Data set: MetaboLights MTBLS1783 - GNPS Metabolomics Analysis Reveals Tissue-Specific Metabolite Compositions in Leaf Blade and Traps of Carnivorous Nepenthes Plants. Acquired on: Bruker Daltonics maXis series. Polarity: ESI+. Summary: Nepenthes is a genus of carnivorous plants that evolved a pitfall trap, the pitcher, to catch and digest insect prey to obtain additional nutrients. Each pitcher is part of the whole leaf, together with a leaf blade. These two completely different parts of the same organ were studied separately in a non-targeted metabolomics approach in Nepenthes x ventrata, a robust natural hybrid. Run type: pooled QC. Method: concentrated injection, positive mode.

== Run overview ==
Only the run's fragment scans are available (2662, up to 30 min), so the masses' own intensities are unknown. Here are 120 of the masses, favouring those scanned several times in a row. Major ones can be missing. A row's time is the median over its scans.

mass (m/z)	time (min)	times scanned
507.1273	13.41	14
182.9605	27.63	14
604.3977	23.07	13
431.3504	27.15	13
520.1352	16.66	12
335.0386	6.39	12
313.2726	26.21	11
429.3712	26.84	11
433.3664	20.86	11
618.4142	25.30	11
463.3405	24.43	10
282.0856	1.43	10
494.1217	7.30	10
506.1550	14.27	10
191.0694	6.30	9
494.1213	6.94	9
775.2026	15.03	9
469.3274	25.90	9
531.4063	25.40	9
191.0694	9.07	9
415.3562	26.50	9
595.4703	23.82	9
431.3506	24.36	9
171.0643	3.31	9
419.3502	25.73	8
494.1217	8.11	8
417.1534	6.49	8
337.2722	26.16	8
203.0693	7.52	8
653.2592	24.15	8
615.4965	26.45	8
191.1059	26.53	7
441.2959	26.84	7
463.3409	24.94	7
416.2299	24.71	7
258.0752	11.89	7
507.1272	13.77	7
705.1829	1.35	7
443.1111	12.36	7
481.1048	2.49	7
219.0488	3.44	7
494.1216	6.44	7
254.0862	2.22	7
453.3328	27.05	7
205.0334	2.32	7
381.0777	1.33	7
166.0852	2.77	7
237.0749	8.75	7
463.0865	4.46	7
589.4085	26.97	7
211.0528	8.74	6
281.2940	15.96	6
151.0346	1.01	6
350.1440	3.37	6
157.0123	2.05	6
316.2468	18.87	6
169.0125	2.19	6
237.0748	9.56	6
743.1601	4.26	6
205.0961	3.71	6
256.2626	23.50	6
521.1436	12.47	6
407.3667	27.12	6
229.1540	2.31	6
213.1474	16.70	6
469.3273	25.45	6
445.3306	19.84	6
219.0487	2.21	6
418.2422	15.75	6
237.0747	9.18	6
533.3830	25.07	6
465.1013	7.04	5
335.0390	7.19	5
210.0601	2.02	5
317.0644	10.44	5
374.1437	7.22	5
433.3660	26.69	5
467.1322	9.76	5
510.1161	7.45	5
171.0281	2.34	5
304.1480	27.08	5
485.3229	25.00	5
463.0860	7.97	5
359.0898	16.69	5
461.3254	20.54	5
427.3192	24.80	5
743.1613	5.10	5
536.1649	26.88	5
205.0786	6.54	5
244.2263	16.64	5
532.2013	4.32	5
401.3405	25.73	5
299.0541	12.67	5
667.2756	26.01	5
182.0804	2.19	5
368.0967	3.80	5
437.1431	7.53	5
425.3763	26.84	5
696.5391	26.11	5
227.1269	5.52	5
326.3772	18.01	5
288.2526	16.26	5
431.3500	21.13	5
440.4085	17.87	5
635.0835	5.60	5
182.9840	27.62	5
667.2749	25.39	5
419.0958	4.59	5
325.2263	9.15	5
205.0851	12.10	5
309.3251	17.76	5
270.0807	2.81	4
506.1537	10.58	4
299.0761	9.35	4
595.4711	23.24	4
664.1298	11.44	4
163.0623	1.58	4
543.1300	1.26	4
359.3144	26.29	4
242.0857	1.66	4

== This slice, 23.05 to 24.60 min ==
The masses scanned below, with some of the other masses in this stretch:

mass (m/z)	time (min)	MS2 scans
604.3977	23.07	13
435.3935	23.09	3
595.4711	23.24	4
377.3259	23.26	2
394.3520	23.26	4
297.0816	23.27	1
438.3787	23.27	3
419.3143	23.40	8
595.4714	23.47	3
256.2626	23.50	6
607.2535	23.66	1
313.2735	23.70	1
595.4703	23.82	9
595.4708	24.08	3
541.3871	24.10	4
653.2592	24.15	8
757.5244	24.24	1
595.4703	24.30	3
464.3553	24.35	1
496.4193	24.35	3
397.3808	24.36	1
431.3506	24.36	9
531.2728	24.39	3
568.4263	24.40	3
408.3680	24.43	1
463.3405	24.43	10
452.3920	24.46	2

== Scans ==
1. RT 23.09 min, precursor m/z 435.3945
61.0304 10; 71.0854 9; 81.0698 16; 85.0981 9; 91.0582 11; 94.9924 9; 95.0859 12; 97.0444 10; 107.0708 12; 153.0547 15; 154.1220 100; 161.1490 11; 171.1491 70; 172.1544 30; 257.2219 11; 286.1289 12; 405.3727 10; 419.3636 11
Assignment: Ion formula probably C27H51N2O2+. This scan alone may not settle the call. Confidence 0.81.
Annotated peaks:
  71.0854 C5H11+
  81.0698 C6H9+
  95.0859 C7H11+
  154.1220 C9H16NO+
  171.1491 C9H19N2O+
  257.2219 C14H29N2O2+ loss of C13H22
  419.3636 C26H47N2O2+ loss of CH4

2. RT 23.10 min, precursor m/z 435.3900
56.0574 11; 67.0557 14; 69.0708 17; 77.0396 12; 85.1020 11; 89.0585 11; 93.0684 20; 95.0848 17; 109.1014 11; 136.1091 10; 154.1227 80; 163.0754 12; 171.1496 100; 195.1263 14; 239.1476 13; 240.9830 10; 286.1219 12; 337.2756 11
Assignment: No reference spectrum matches. No confident formula. By mass alone: 171.1496 C9H19N2O+, 154.1227 C9H16NO+, 109.1014 C8H13+, 95.0848 C7H11+.

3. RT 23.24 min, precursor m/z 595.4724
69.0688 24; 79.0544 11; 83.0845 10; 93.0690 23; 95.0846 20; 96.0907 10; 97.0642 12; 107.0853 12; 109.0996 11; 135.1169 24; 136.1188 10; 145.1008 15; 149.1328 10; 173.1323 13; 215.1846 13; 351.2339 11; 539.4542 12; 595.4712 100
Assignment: Composition C39H63O4+; not identified further. This scan alone may not settle the call.

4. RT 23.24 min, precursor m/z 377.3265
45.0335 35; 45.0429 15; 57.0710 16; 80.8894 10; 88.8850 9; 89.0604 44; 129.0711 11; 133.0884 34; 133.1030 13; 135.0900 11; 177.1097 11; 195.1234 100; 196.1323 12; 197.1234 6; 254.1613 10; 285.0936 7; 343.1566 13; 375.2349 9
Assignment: Ion formula probably C21H45O5+. This scan alone may not settle the call.

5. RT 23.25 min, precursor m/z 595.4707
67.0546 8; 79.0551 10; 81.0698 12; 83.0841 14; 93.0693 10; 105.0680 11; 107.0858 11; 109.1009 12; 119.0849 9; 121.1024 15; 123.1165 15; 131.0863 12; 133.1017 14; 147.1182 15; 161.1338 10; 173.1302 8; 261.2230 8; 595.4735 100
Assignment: Composition C39H63O4+; not identified further.

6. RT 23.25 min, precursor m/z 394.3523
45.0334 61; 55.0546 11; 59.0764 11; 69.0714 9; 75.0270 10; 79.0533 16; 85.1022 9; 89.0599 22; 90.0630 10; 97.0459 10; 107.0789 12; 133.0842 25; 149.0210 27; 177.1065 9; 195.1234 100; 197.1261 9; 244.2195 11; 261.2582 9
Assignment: Likely formula C21H44O5 ([M+NH4]+, ion C21H48NO5+). Confidence 0.91. Likely class: Organooxygen compounds. This scan alone may not settle the call.
Annotated peaks:
  45.0334 C2H5O+
  55.0546 C4H7+
  79.0533 C6H7+
  195.1234 C8H19O5+ loss of C13H29N
  261.2582 C19H33+
Possible structures for C21H44O5 [M+NH4]+ (probability):
  2-[2-[2-(2-tridecoxyethoxy)ethoxy]ethoxy]ethanol, CCCCCCCCCCCCCOCCOCCOCCOCCO (0.12)
  2-[2-[2-(2-tridecan-7-yloxyethoxy)ethoxy]ethoxy]ethanol, CCCCCCC(CCCCCC)OCCOCCOCCOCCO (0.06)
  CCCCCCCCCCCC(C)OCCOCCOCCOCCO (in silico) (0.04)
  none of these (0.78)

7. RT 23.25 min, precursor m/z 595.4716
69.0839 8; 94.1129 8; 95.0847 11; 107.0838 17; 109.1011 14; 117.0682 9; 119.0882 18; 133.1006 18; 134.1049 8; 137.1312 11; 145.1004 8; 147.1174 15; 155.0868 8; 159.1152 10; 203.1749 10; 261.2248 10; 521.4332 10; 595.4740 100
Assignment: Ion formula probably C39H63O4+.

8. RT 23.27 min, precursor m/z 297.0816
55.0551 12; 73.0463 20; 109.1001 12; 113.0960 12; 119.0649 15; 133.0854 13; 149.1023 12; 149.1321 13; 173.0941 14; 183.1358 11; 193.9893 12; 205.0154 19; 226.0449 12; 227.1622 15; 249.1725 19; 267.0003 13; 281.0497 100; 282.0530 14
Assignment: Likely siloxane background ion. This scan alone may not settle the call. Confidence 0.77.

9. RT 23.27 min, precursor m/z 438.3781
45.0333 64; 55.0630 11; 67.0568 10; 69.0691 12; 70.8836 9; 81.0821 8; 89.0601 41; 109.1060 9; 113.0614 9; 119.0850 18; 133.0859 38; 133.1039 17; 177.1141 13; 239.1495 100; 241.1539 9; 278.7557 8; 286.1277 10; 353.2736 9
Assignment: Ion formula probably C23H52NO6+. Confidence 0.58.
Annotated peaks:
  45.0333 C2H5O+
  69.0691 C5H9+
  119.0850 C9H11+
  239.1495 C10H23O6+ loss of C13H29N

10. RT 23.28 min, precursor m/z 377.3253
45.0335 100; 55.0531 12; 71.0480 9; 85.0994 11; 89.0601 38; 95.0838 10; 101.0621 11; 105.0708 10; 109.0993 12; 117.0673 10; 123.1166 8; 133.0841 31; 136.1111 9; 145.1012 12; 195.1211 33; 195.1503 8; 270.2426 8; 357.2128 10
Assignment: Comes out with scan 6, and together they fit one molecule, C21H44O5, as [M+NH4]+ there and [M+H]+ here. That would make the ion C21H45O5+.
Annotated peaks:
  45.0335 C2H5O+
  123.1166 C9H15+
  145.1012 C11H13+
Possible structures for C21H44O5 [M+H]+ (probability):
  2-[2-[2-(2-tridecoxyethoxy)ethoxy]ethoxy]ethanol, CCCCCCCCCCCCCOCCOCCOCCOCCO (0.44)
  none of these (0.56)

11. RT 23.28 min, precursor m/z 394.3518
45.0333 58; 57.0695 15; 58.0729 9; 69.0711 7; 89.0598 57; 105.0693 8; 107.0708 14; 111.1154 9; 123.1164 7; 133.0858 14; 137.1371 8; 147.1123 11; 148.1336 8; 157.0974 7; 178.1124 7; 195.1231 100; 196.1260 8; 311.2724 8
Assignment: Likely formula C21H44O5 ([M+NH4]+, ion C21H48NO5+). Confidence 0.91. Likely class: Organooxygen compounds. This scan alone may not settle the call.
Annotated peaks:
  45.0333 C2H5O+
  57.0695 C4H9+
  105.0693 C8H9+
  107.0708 C4H11O3+
  123.1164 C9H15+
  195.1231 C8H19O5+ loss of C13H29N
Possible structures for C21H44O5 [M+NH4]+ (probability):
  2-[2-[2-(2-tridecoxyethoxy)ethoxy]ethoxy]ethanol, CCCCCCCCCCCCCOCCOCCOCCOCCO (0.12)
  2-[2-[2-(2-tridecan-7-yloxyethoxy)ethoxy]ethoxy]ethanol, CCCCCCC(CCCCCC)OCCOCCOCCOCCO (0.06)
  CCCCCCCCCCCC(C)OCCOCCOCCOCCO (in silico) (0.04)
  none of these (0.78)

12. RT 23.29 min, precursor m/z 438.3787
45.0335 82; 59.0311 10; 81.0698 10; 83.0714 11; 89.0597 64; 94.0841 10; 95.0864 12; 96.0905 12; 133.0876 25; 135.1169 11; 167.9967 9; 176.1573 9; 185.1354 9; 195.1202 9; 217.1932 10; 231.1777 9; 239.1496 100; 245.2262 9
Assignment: Ion formula probably C23H52NO6+. This scan alone may not settle the call. Confidence 0.73.
Annotated peaks:
  45.0335 C2H5O+
  81.0698 C6H9+
  135.1169 C10H15+
  239.1496 C10H23O6+ loss of C13H29N

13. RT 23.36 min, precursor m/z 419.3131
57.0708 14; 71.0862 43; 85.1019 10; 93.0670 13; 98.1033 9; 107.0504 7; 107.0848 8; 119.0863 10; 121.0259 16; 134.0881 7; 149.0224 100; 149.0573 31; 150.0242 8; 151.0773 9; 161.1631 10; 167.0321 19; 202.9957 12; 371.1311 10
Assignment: Likely formula C26H42O4 ([M+H]+, ion C26H43O4+). Confidence 0.74. Likely class: Benzene and substituted derivatives.
Annotated peaks:
  71.0862 C5H11+
  85.1019 C6H13+
  107.0848 C8H11+
  149.0224 C8H5O3+
Possible structures for C26H42O4 [M+H]+ (probability):
  2-O-heptan-3-yl 1-O-undecyl benzene-1,2-dicarboxylate, CCCCCCCCCCCOC(=O)c1ccccc1C(=O)OC(CC)CCCC (0.08)
  Octyl decyl phthalate, CCCCCCCCCCOC(=O)c1ccccc1C(=O)OCCCCCCCC (0.06)
  2-O-heptan-4-yl 1-O-undecyl benzene-1,2-dicarboxylate, CCCCCCCCCCCOC(=O)c1ccccc1C(=O)OC(CCC)CCC (0.05)
  Diisononyl phthalate, CC(C)CCCCCCOC(=O)c1ccccc1C(=O)OCCCCCCC(C)C (0.04)
  1-O-decyl 2-O-octan-4-yl benzene-1,2-dicarboxylate, CCCCCCCCCCOC(=O)c1ccccc1C(=O)OC(CCC)CCCC (0.03)
  none of these (0.74)

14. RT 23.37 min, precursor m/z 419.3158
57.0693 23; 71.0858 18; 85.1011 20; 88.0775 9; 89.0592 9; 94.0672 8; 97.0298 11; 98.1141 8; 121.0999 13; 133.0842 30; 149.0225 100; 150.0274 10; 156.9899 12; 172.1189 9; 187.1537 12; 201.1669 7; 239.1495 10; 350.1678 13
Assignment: Ion formula probably C26H43O4+. Confidence 0.88. Likely class: Benzene and substituted derivatives.
Annotated peaks:
  57.0693 C4H9+
  71.0858 C5H11+
  85.1011 C6H13+
  149.0225 C8H5O3+
Possible structures for C26H42O4 [M+H]+ (probability):
  Diisononyl phthalate, CC(C)CCCCCCOC(=O)c1ccccc1C(=O)OCCCCCCC(C)C (0.10)
  Octyl decyl phthalate, CCCCCCCCCCOC(=O)c1ccccc1C(=O)OCCCCCCCC (0.04)
  none of these (0.86)

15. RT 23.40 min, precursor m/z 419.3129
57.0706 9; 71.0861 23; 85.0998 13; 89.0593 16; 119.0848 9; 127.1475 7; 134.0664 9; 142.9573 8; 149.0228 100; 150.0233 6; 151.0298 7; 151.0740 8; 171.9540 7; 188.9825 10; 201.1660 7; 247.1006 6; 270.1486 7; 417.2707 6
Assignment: Likely formula C26H42O4 ([M+H]+, ion C26H43O4+). Confidence 0.79. Likely class: Benzene and substituted derivatives. This scan alone may not settle the call.
Annotated peaks:
  57.0706 C4H9+
  71.0861 C5H11+
  119.0848 C9H11+
  127.1475 C9H19+
  149.0228 C8H5O3+
Possible structures for C26H42O4 [M+H]+ (probability):
  Diisononyl phthalate, CC(C)CCCCCCOC(=O)c1ccccc1C(=O)OCCCCCCC(C)C (0.09)
  Maxacalcitol, C=C1C(=CC=C2CCCC3(C)C2CCC3C(C)OCCC(C)(C)O)CC(O)CC1O (0.07)
  Octyl decyl phthalate, CCCCCCCCCCOC(=O)c1ccccc1C(=O)OCCCCCCCC (0.05)
  none of these (0.79)

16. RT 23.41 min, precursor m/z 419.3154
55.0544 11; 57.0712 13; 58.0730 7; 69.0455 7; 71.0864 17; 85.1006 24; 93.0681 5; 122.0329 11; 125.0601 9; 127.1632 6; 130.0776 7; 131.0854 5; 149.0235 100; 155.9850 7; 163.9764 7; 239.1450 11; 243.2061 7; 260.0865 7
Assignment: Likely formula C26H42O4 ([M+H]+, ion C26H43O4+). Confidence 0.86. Likely class: Benzene and substituted derivatives.
Annotated peaks:
  55.0544 C4H7+
  71.0864 C5H11+
  85.1006 C6H13+
  125.0601 C7H9O2+
  131.0854 C10H11+
  149.0235 C8H5O3+
Possible structures for C26H42O4 [M+H]+ (probability):
  Diisononyl phthalate, CC(C)CCCCCCOC(=O)c1ccccc1C(=O)OCCCCCCC(C)C (0.17)
  Octyl decyl phthalate, CCCCCCCCCCOC(=O)c1ccccc1C(=O)OCCCCCCCC (0.03)
  none of these (0.80)

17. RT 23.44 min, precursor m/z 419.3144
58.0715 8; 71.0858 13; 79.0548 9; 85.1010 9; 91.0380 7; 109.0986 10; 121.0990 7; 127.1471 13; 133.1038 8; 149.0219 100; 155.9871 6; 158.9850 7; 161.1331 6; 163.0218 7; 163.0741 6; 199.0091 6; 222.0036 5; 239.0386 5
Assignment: Likely formula C26H42O4 ([M+H]+, ion C26H43O4+).

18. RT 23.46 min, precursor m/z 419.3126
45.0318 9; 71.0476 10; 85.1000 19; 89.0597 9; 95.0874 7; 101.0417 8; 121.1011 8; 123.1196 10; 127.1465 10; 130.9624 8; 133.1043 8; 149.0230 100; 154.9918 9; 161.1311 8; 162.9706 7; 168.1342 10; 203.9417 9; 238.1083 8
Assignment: Composition C26H43O4+; not identified further. Confidence 0.98. Likely class: Benzene and substituted derivatives. This scan alone may not settle the call.
Annotated peaks:
  85.1000 C6H13+
  121.1011 C9H13+
  149.0230 C8H5O3+
Possible structures for C26H42O4 [M+H]+ (probability):
  Diisononyl phthalate, CC(C)CCCCCCOC(=O)c1ccccc1C(=O)OCCCCCCC(C)C (0.23)
  bis(4,5-dimethylheptyl) benzene-1,2-dicarboxylate, CCC(C)C(C)CCCOC(=O)c1ccccc1C(=O)OCCCC(C)C(C)CC (0.05)
  CCCCC(C)CCCOC(=O)c1ccccc1C(=O)OCCCCCCC(C)C (0.04)
  bis(4,6-dimethylheptyl) benzene-1,2-dicarboxylate, CC(C)CC(C)CCCOC(=O)c1ccccc1C(=O)OCCCC(C)CC(C)C (0.04)
  2-(16-methylheptadecoxycarbonyl)benzoic acid, CC(C)CCCCCCCCCCCCCCCOC(=O)c1ccccc1C(=O)O (0.03)
  none of these (0.61)

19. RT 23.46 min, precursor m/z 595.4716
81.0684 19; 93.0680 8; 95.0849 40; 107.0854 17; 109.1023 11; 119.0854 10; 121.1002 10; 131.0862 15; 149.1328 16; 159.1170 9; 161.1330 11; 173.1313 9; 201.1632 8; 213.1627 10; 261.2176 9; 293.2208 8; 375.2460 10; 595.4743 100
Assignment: Ion formula probably C39H63O4+. Confidence 0.83.
Annotated peaks:
  95.0849 C7H11+
  107.0854 C8H11+
  119.0854 C9H11+
  121.1002 C9H13+
  131.0862 C10H11+
  149.1328 C11H17+
  159.1170 C12H15+
  161.1330 C12H17+
  173.1313 C13H17+
  201.1632 C15H21+
  213.1627 C16H21+
  595.4743 C39H63O4+ precursor

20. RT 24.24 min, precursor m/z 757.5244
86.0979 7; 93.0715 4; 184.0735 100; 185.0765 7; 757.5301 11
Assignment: A weak lead: SM 39:9;O2, C44H73N2O6P, [M+H]+. Confidence 0.55.
Annotated peaks:
  184.0735 C5H15NO4P+
  757.5301 C44H74N2O6P+ precursor

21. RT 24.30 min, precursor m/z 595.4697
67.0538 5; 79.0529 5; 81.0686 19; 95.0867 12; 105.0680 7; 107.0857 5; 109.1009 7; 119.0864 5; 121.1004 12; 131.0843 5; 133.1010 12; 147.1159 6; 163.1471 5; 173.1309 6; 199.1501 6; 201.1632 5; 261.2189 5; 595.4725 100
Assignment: Composition C39H63O4+; not identified further.

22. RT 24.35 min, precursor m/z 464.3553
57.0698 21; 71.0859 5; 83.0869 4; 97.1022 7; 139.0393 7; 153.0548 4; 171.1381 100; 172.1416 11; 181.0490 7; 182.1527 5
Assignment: Tentatively Tetraethylene glycol di(2-ethylhexanoate), CCCCC(CC)C(=O)OCCOCCOCCOCCOC(=O)C(CC)CCCC (C24H46O7, [M+NH4]+). Confidence 0.61.
Annotated peaks:
  57.0698 C4H9+
  71.0859 C5H11+
  139.0393 C7H7O3+
  153.0548 C8H9O3+
  171.1381 C10H19O2+
  181.0490 C9H9O4+
  182.1527 C11H20NO+
Possible structures for C24H46O7 [M+NH4]+ (probability):
  Tetraethylene glycol di(2-ethylhexanoate), CCCCC(CC)C(=O)OCCOCCOCCOCCOC(=O)C(CC)CCCC (0.61)
  none of these (0.39)

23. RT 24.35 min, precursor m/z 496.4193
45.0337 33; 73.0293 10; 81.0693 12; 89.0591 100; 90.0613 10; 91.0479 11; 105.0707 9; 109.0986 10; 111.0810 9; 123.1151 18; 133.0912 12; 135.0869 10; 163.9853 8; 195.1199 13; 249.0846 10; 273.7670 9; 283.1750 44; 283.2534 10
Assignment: Ion formula probably C26H58NO7+. Confidence 0.58.
Annotated peaks:
  45.0337 C2H5O+
  81.0693 C6H9+
  111.0810 C7H11O+
  283.1750 C12H27O7+
Possible structures for C26H54O7 [M+NH4]+ (probability):
  3,6,9,12,15,18-Hexaoxadotriacontan-1-ol, CCCCCCCCCCCCCCOCCOCCOCCOCCOCCOCCO (0.21)
  CCCCCCCOCCOCCOCCOCCOCCOCCOCCCCCCC (0.04)
  CCCCCCCCCCOCCOCCOCCOCCOCCOCCOCCCC (0.03)
  none of these (0.72)

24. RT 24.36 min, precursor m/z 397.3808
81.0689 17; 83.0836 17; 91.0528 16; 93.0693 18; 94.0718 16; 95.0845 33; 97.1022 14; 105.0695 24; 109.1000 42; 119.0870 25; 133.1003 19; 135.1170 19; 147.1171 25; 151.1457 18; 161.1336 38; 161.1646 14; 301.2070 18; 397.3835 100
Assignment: Ion formula probably C29H49+.

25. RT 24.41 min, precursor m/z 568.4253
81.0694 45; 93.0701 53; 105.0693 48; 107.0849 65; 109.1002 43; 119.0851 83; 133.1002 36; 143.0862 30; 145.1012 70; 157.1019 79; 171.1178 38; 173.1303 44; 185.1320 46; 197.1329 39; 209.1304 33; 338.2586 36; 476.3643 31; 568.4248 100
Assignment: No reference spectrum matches. No confident formula. By mass alone: 145.1012 C11H13+, 119.0851 C9H11+, 107.0849 C8H11+, 105.0693 C8H9+, 93.0701 C7H9+, 81.0694 C6H9+.

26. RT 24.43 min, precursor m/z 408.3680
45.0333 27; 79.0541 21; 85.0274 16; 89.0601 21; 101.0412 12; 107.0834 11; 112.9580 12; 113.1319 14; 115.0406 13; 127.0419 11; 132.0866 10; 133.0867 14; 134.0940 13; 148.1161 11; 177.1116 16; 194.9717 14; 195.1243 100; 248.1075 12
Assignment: Ion formula probably C22H50NO5+. This scan alone may not settle the call.

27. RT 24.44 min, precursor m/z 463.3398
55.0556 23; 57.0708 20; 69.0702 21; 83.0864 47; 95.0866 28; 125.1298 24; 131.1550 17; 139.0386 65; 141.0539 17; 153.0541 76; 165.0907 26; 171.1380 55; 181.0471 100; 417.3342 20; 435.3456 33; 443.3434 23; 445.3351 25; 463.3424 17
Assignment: Composition C28H47O5+; not identified further.

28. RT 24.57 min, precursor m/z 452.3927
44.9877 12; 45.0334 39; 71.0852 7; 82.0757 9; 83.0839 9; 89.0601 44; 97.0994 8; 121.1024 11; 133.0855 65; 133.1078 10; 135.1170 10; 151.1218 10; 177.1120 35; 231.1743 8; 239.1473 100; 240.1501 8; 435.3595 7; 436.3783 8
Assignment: Ion formula probably C24H54NO6+. This scan alone may not settle the call. Confidence 0.77.
Annotated peaks:
  45.0334 C2H5O+
  71.0852 C5H11+
  135.1170 C10H15+
  231.1743 C16H23O+

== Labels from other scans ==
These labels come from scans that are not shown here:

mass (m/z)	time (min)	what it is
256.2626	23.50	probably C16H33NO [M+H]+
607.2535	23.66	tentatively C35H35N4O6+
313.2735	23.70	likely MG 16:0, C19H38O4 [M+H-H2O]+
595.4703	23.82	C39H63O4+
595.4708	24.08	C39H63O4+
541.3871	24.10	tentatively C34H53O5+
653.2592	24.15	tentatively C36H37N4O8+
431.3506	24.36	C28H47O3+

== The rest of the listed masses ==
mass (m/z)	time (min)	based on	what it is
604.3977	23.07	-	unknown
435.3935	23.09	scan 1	tentatively C27H51N2O2+
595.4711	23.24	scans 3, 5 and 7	probably C39H63O4+
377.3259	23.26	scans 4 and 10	probably C21H44O5 [M+H]+
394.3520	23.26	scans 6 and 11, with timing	probably [M+NH4]+ of the molecule that gives 377.3259 (C21H44O5)
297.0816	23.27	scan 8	probably a siloxane background ion
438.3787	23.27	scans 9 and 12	tentatively C23H52NO6+
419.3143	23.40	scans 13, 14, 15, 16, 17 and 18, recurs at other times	probably C26H42O4 [M+H]+ (perhaps background, or a peak's tail)
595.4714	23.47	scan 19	tentatively C39H63O4+
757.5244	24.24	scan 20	tentatively SM 39:9;O2, C44H73N2O6P [M+H]+
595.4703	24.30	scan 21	probably C39H63O4+
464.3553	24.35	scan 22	tentatively Tetraethylene glycol di(2-ethylhexanoate), C24H46O7 [M+NH4]+, usually a lab contaminant
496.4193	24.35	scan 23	tentatively C26H58NO7+
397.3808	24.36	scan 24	tentatively C29H49+
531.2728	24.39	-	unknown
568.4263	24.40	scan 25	unknown
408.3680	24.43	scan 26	tentatively C22H50NO5+
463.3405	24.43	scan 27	probably C28H47O5+
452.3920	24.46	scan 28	tentatively C24H54NO6+

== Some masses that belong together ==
- At 23.26 min, 2 masses probably come from one molecule, C21H44O5: 377.3259 [M+H]+ and 394.3520 [M+NH4]+.